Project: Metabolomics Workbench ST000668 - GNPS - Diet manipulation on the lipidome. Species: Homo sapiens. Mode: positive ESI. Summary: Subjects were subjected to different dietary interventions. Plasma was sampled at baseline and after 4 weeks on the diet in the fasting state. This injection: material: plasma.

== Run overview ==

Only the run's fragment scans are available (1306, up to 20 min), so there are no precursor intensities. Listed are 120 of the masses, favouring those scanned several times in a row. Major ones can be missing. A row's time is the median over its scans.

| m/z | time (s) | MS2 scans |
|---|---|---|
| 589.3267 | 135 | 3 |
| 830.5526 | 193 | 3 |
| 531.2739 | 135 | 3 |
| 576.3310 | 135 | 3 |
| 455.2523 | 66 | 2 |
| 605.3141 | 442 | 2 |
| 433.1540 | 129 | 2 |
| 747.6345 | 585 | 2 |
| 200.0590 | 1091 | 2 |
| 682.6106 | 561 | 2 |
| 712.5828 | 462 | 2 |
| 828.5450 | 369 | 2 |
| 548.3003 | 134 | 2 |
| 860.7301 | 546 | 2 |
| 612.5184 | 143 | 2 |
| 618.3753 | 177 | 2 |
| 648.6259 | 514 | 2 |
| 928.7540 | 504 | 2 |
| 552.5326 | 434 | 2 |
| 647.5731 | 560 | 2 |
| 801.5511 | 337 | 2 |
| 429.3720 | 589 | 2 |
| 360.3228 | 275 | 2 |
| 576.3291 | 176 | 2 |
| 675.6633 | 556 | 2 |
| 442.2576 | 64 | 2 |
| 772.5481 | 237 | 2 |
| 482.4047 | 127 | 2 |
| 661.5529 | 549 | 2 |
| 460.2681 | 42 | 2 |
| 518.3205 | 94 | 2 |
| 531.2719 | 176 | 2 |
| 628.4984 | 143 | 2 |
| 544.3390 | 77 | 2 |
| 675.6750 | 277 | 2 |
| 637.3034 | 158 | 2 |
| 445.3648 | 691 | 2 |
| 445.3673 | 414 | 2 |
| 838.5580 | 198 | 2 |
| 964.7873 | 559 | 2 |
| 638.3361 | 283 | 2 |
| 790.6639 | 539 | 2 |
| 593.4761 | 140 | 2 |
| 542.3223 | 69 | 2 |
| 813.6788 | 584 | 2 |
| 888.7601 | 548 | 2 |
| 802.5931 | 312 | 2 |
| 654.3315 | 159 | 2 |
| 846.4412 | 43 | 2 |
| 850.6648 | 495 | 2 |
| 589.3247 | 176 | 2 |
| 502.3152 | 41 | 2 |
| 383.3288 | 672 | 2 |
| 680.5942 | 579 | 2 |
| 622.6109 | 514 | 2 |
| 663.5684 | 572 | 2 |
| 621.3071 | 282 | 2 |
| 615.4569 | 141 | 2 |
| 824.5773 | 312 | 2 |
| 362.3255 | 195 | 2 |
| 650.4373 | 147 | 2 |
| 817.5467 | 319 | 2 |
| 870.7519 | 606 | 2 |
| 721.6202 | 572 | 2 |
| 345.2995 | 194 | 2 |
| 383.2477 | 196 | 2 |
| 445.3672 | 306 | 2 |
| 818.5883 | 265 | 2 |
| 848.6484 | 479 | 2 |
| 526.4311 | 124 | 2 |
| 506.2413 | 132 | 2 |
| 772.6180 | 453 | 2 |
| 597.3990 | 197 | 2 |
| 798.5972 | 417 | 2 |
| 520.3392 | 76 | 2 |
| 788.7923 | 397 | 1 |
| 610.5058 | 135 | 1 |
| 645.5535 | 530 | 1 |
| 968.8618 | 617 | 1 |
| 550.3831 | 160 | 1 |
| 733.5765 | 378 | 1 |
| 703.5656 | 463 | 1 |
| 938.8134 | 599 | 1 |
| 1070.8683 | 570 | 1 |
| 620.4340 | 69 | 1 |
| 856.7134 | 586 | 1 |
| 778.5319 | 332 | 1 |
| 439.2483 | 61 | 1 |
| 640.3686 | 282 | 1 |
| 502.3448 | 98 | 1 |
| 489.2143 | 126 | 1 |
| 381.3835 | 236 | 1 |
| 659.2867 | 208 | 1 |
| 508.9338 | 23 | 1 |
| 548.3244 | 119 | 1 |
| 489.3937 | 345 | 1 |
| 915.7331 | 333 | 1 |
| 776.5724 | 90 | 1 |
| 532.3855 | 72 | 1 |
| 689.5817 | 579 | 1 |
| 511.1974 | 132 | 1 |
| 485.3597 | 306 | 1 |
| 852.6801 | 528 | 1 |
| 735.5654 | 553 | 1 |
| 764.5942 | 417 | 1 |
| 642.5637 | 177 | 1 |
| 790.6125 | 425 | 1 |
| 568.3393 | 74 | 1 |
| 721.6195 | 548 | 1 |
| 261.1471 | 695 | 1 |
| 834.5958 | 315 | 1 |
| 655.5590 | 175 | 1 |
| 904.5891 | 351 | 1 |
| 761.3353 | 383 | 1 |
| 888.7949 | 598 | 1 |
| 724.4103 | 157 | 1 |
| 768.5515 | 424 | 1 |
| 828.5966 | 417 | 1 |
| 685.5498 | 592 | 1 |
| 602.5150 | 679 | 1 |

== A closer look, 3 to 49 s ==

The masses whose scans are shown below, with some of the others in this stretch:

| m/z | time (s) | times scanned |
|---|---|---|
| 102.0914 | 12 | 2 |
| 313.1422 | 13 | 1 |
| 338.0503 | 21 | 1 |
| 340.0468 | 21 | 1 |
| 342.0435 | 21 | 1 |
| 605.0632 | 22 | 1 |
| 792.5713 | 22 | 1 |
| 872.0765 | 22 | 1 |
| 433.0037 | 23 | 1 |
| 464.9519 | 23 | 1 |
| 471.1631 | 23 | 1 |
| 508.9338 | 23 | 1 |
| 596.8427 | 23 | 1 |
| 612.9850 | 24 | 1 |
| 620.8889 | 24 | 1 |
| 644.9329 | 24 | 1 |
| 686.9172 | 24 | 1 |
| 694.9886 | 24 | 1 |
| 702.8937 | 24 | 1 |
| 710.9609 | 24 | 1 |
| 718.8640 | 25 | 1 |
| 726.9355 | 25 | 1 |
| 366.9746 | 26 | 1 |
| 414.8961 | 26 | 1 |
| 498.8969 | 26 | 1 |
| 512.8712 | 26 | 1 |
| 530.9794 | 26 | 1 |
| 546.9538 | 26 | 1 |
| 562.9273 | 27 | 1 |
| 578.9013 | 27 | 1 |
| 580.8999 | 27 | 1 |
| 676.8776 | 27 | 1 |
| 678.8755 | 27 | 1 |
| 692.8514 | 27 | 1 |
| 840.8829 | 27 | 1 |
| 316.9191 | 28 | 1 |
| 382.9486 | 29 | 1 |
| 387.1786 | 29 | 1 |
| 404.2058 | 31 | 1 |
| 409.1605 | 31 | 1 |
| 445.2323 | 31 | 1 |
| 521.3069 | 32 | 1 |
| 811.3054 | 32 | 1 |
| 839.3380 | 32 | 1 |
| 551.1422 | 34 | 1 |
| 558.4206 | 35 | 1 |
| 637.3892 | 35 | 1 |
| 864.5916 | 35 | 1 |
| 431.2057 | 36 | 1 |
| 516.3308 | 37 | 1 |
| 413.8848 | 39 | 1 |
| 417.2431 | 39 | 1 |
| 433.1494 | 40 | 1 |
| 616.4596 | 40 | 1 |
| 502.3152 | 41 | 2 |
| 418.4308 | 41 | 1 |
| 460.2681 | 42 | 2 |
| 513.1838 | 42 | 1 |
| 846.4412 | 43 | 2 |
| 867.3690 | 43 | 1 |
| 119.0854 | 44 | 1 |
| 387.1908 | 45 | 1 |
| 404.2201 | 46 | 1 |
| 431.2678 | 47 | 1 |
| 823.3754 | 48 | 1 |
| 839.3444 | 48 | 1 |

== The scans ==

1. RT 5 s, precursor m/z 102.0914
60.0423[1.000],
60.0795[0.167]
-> Tentative composition C5H12NO+. Some main peaks are unassigned, so the spectrum may be mixed.

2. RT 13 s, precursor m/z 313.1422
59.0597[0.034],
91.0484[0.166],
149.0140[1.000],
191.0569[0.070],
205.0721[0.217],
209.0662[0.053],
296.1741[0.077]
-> Tentative composition C19H21O4+. Some main peaks are unassigned, so the spectrum may be mixed.

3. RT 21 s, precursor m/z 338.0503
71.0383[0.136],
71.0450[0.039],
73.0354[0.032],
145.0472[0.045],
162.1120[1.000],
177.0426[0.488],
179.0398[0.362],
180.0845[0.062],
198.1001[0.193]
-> Tentative formulas, best first: C15H16NO4S2+ 0.43. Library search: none.

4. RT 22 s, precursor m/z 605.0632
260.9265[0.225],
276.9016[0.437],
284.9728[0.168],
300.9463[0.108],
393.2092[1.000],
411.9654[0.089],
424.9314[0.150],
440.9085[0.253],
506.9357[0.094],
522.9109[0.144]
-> Reads as inorganic or metal-containing ion. A better scan would help confirm this. Estimated probability 0.78.

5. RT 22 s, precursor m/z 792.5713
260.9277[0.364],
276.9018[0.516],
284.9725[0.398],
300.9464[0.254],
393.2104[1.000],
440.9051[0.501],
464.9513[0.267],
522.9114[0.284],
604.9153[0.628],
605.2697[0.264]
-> Tentative composition C42H83NO10P+. Some main peaks are unassigned, so the spectrum may be mixed.

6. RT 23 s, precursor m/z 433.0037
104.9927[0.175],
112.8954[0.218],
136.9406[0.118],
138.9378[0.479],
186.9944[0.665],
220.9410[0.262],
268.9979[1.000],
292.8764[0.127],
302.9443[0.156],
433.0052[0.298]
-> Likely salt cluster ion: C10H15O10Na6+. Estimated probability 0.83.

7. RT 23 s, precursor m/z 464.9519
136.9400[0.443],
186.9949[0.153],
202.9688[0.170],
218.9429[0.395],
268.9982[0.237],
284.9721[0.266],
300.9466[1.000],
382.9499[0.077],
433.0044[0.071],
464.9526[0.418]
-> Reads as inorganic or metal-containing ion. Estimated probability 0.80.

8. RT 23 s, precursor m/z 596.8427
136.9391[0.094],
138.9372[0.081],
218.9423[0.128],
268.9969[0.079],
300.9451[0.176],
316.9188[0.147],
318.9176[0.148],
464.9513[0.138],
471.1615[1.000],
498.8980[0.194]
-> Reads as inorganic or metal-containing ion. Estimated probability 0.80.

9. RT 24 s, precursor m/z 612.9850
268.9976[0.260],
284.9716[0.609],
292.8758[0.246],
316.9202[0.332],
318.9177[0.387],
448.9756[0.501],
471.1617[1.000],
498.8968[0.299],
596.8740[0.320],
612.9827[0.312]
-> Reads as inorganic or metal-containing ion. Estimated probability 0.80.

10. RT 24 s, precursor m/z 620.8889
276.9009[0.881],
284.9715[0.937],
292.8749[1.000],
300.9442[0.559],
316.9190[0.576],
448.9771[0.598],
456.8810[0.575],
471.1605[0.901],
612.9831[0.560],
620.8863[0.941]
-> Reads as inorganic or metal-containing ion. Estimated probability 0.80.

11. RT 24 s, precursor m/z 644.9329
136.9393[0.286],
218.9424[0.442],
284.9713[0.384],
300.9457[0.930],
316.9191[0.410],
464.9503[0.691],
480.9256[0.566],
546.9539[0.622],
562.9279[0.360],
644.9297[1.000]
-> Reads as inorganic or metal-containing ion. Estimated probability 0.80.

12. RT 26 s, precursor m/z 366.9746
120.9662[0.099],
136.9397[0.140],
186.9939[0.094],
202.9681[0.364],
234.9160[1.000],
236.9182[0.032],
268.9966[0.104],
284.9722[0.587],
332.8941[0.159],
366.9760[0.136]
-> Reads as inorganic or metal-containing ion. Estimated probability 0.80.

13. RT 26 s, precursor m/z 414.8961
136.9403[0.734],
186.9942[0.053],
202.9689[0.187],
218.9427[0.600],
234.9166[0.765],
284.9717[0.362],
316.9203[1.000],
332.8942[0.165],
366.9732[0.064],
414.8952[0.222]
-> Reads as inorganic or metal-containing ion. Estimated probability 0.80.

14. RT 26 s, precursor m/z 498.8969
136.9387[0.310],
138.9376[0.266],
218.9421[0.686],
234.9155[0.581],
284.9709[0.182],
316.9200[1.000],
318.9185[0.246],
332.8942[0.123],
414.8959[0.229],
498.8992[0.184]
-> Reads as salt cluster ion. Estimated probability 0.80.

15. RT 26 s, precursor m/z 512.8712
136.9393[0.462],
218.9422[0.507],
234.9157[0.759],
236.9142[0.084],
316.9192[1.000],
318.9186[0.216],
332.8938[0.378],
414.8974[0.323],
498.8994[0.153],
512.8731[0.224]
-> Reads as inorganic or metal-containing ion. Estimated probability 0.80.

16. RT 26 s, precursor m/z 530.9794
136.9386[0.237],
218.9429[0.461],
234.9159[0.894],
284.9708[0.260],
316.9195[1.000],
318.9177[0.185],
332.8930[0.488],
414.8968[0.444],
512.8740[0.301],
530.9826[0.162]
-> Reads as inorganic or metal-containing ion. Estimated probability 0.80.

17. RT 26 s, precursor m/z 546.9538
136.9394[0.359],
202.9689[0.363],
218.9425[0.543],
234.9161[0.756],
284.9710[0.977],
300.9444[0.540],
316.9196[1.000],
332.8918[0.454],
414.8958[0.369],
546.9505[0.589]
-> Reads as inorganic or metal-containing ion. Estimated probability 0.80.

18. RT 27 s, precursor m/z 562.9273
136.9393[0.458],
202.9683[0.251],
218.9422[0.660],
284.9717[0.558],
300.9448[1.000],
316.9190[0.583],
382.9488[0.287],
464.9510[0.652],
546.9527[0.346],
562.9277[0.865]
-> Reads as inorganic or metal-containing ion. Estimated probability 0.80.

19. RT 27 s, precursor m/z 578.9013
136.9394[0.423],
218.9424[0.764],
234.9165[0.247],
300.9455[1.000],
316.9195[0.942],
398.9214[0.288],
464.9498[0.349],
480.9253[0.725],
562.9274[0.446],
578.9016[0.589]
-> Reads as inorganic or metal-containing ion. Estimated probability 0.80.

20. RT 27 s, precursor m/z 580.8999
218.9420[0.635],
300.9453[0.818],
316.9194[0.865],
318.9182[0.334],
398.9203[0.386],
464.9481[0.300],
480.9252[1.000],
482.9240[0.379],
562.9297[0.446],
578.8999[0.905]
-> Reads as inorganic or metal-containing ion. Estimated probability 0.80.

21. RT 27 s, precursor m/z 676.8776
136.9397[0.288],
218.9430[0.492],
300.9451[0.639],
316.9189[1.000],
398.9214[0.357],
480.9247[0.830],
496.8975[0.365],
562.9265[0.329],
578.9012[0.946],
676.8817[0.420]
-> Reads as inorganic or metal-containing ion. Estimated probability 0.80.

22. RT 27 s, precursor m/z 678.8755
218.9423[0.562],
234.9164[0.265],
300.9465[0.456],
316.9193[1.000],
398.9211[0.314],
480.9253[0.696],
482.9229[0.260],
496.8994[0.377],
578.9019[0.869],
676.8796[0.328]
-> Reads as inorganic or metal-containing ion. Estimated probability 0.80.

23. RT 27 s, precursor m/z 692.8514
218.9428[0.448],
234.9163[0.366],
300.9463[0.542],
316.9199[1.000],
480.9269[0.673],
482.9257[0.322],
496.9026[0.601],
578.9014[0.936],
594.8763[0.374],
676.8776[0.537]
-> Reads as inorganic or metal-containing ion. A better scan would help confirm this. Estimated probability 0.78.

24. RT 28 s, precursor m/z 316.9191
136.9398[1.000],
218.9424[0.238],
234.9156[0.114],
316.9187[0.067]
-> Likely salt cluster ion: C4H9O8PNaK2+. Estimated probability 0.97.

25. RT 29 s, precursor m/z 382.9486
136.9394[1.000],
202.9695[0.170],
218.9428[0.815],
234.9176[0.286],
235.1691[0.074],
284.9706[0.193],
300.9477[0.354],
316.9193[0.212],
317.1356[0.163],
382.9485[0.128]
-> Reads as inorganic or metal-containing ion. Estimated probability 0.80.

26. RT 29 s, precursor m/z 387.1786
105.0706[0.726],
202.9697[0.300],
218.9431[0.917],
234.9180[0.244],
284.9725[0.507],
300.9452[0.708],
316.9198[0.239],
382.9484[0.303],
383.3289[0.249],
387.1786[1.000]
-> Tentative composition C22H27O6+. Some main peaks are unassigned, so the spectrum may be mixed.

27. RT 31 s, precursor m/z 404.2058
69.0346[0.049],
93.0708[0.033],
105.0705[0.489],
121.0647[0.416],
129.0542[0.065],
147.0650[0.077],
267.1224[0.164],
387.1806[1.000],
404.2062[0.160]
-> Ion C22H30NO6+, likely [M+NH4]+ of C22H26O6; structure open. Estimated probability 0.99.
Peak formulas, by exact mass:
  m/z 105.0705 C8H9+
  m/z 121.0647 C8H9O+
  m/z 129.0542 C6H9O3+
  m/z 147.0650 C6H11O4+
  m/z 267.1224 C14H19O5+
  m/z 387.1806 C22H27O6+ (loss of NH3)
  m/z 404.2062 precursor
Structure candidates for C22H26O6 [M+NH4]+, most likely first:
  Cc1ccc(C2OC3COC(c4ccc(C)cc4)OC3C(C(O)CO)O2)cc1: 47%
  Cc1cccc(C2OC3COC(c4cccc(C)c4)OC3C(C(O)CO)O2)c1: 6%
  Cc1ccccc1C1OC2COC(c3ccccc3C)OC2C(C(O)CO)O1: 5%
  Cc1ccc(C2OCC(C3OC(c4ccc(C)cc4)OC3C(O)CO)O2)cc1: 4%
  not listed: 38%

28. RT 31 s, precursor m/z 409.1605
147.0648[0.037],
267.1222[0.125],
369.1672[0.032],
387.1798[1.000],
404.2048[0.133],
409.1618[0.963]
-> Appears at about the same time as scan 27, and the two masses fit one molecule, C22H26O6, as [M+NH4]+ there and [M+Na]+ here. That would make the ion C22H26NaO6+.

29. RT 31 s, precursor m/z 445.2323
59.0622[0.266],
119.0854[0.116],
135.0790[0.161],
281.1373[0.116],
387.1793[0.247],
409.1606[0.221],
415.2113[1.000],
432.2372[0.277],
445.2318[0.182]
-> Composition C24H33N2O6+; not identified further. This ion alone may not settle the call.

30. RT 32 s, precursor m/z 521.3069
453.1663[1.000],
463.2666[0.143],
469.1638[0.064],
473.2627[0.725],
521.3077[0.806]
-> Tentative composition C24H50KO9+. A better scan would help confirm this. Some main peaks are unassigned, so the spectrum may be mixed.

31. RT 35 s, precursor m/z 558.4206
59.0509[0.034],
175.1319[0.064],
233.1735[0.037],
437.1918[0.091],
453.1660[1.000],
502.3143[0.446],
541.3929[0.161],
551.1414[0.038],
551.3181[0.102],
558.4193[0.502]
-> Tentative composition C27H60NO10+. A better scan would help confirm this. Some main peaks are unassigned, so the spectrum may be mixed.

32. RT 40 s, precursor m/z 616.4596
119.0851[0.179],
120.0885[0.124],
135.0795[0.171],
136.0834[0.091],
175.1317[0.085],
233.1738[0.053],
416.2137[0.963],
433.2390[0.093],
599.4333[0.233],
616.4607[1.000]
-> Tentative composition C30H66NO11+. A better scan would help confirm this.

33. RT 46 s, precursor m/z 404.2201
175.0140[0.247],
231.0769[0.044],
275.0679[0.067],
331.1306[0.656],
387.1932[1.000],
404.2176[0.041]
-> Reads as metal adduct ion. Estimated probability 0.57.

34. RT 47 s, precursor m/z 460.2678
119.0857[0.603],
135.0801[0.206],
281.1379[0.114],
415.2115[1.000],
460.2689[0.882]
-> Tentative composition C26H38NO6+. Estimated probability 0.59.
Peak formulas, by exact mass:
  m/z 119.0857 C9H11+
  m/z 135.0801 C9H11O+
  m/z 281.1379 C15H21O5+
  m/z 415.2115 C24H31O6+ (loss of C2H7N)
  m/z 460.2689 precursor

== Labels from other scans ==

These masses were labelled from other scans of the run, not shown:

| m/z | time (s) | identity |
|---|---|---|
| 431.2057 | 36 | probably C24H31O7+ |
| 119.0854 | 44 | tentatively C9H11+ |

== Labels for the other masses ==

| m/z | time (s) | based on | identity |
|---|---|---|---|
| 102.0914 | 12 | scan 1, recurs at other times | tentatively C5H12NO+ (the spectrum may be mixed) (perhaps background, or a peak's tail) |
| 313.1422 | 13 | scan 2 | tentatively C19H21O4+ (the spectrum may be mixed) |
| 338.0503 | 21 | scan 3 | unknown |
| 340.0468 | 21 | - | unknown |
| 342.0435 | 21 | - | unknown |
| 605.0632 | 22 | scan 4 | probably an inorganic or metal-containing ion |
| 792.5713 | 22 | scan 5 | tentatively C42H83NO10P+ (the spectrum may be mixed) |
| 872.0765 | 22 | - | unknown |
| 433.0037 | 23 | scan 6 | probably a salt cluster ion |
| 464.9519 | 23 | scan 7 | probably an inorganic or metal-containing ion |
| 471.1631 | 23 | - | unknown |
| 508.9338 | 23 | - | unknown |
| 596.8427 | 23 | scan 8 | probably an inorganic or metal-containing ion |
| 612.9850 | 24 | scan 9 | probably an inorganic or metal-containing ion |
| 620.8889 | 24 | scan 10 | probably an inorganic or metal-containing ion |
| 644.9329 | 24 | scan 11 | probably an inorganic or metal-containing ion |
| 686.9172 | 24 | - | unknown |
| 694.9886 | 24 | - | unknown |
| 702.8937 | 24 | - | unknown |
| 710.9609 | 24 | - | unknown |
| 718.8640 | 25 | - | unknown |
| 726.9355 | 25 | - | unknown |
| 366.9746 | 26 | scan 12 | probably an inorganic or metal-containing ion |
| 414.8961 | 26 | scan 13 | probably an inorganic or metal-containing ion |
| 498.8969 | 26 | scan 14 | probably a salt cluster ion |
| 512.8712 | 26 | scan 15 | probably an inorganic or metal-containing ion |
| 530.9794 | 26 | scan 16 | probably an inorganic or metal-containing ion |
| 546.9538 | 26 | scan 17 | probably an inorganic or metal-containing ion |
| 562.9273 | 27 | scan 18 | probably an inorganic or metal-containing ion |
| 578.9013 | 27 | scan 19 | probably an inorganic or metal-containing ion |
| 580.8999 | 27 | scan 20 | probably an inorganic or metal-containing ion |
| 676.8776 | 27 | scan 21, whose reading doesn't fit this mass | unknown |
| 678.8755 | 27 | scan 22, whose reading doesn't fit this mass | unknown |
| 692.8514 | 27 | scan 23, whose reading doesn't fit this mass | unknown |
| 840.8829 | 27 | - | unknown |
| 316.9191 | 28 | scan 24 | probably a salt cluster ion |
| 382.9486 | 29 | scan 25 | probably an inorganic or metal-containing ion |
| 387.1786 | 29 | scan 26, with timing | probably [M+H]+ of the molecule that gives 404.2058 (C22H26O6) |
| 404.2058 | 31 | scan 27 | probably C22H26O6 [M+NH4]+ |
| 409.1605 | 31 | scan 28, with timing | probably [M+Na]+ of the molecule that gives 404.2058 (C22H26O6) |
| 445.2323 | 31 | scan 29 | probably C24H33N2O6+ |
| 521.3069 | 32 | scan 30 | tentatively C24H50KO9+ (the spectrum may be mixed) |
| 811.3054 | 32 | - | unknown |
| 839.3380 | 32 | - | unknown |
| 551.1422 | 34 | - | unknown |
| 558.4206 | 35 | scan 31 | tentatively C27H60NO10+ (the spectrum may be mixed) |
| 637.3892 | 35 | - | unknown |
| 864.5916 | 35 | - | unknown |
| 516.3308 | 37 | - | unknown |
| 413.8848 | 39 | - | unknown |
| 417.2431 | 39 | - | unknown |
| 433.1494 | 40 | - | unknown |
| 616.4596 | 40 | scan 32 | tentatively C30H66NO11+ |
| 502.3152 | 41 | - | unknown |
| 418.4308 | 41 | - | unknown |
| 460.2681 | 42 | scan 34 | tentatively C26H38NO6+ |
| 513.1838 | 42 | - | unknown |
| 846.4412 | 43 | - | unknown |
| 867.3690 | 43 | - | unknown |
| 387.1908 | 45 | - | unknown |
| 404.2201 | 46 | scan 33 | probably a metal adduct ion |
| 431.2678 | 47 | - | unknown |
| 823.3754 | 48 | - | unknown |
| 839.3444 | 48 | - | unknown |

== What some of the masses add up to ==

- At 31 s, 3 masses probably come from one molecule, C22H26O6: 404.2058 [M+NH4]+, 387.1786 [M+H]+ and 409.1605 [M+Na]+.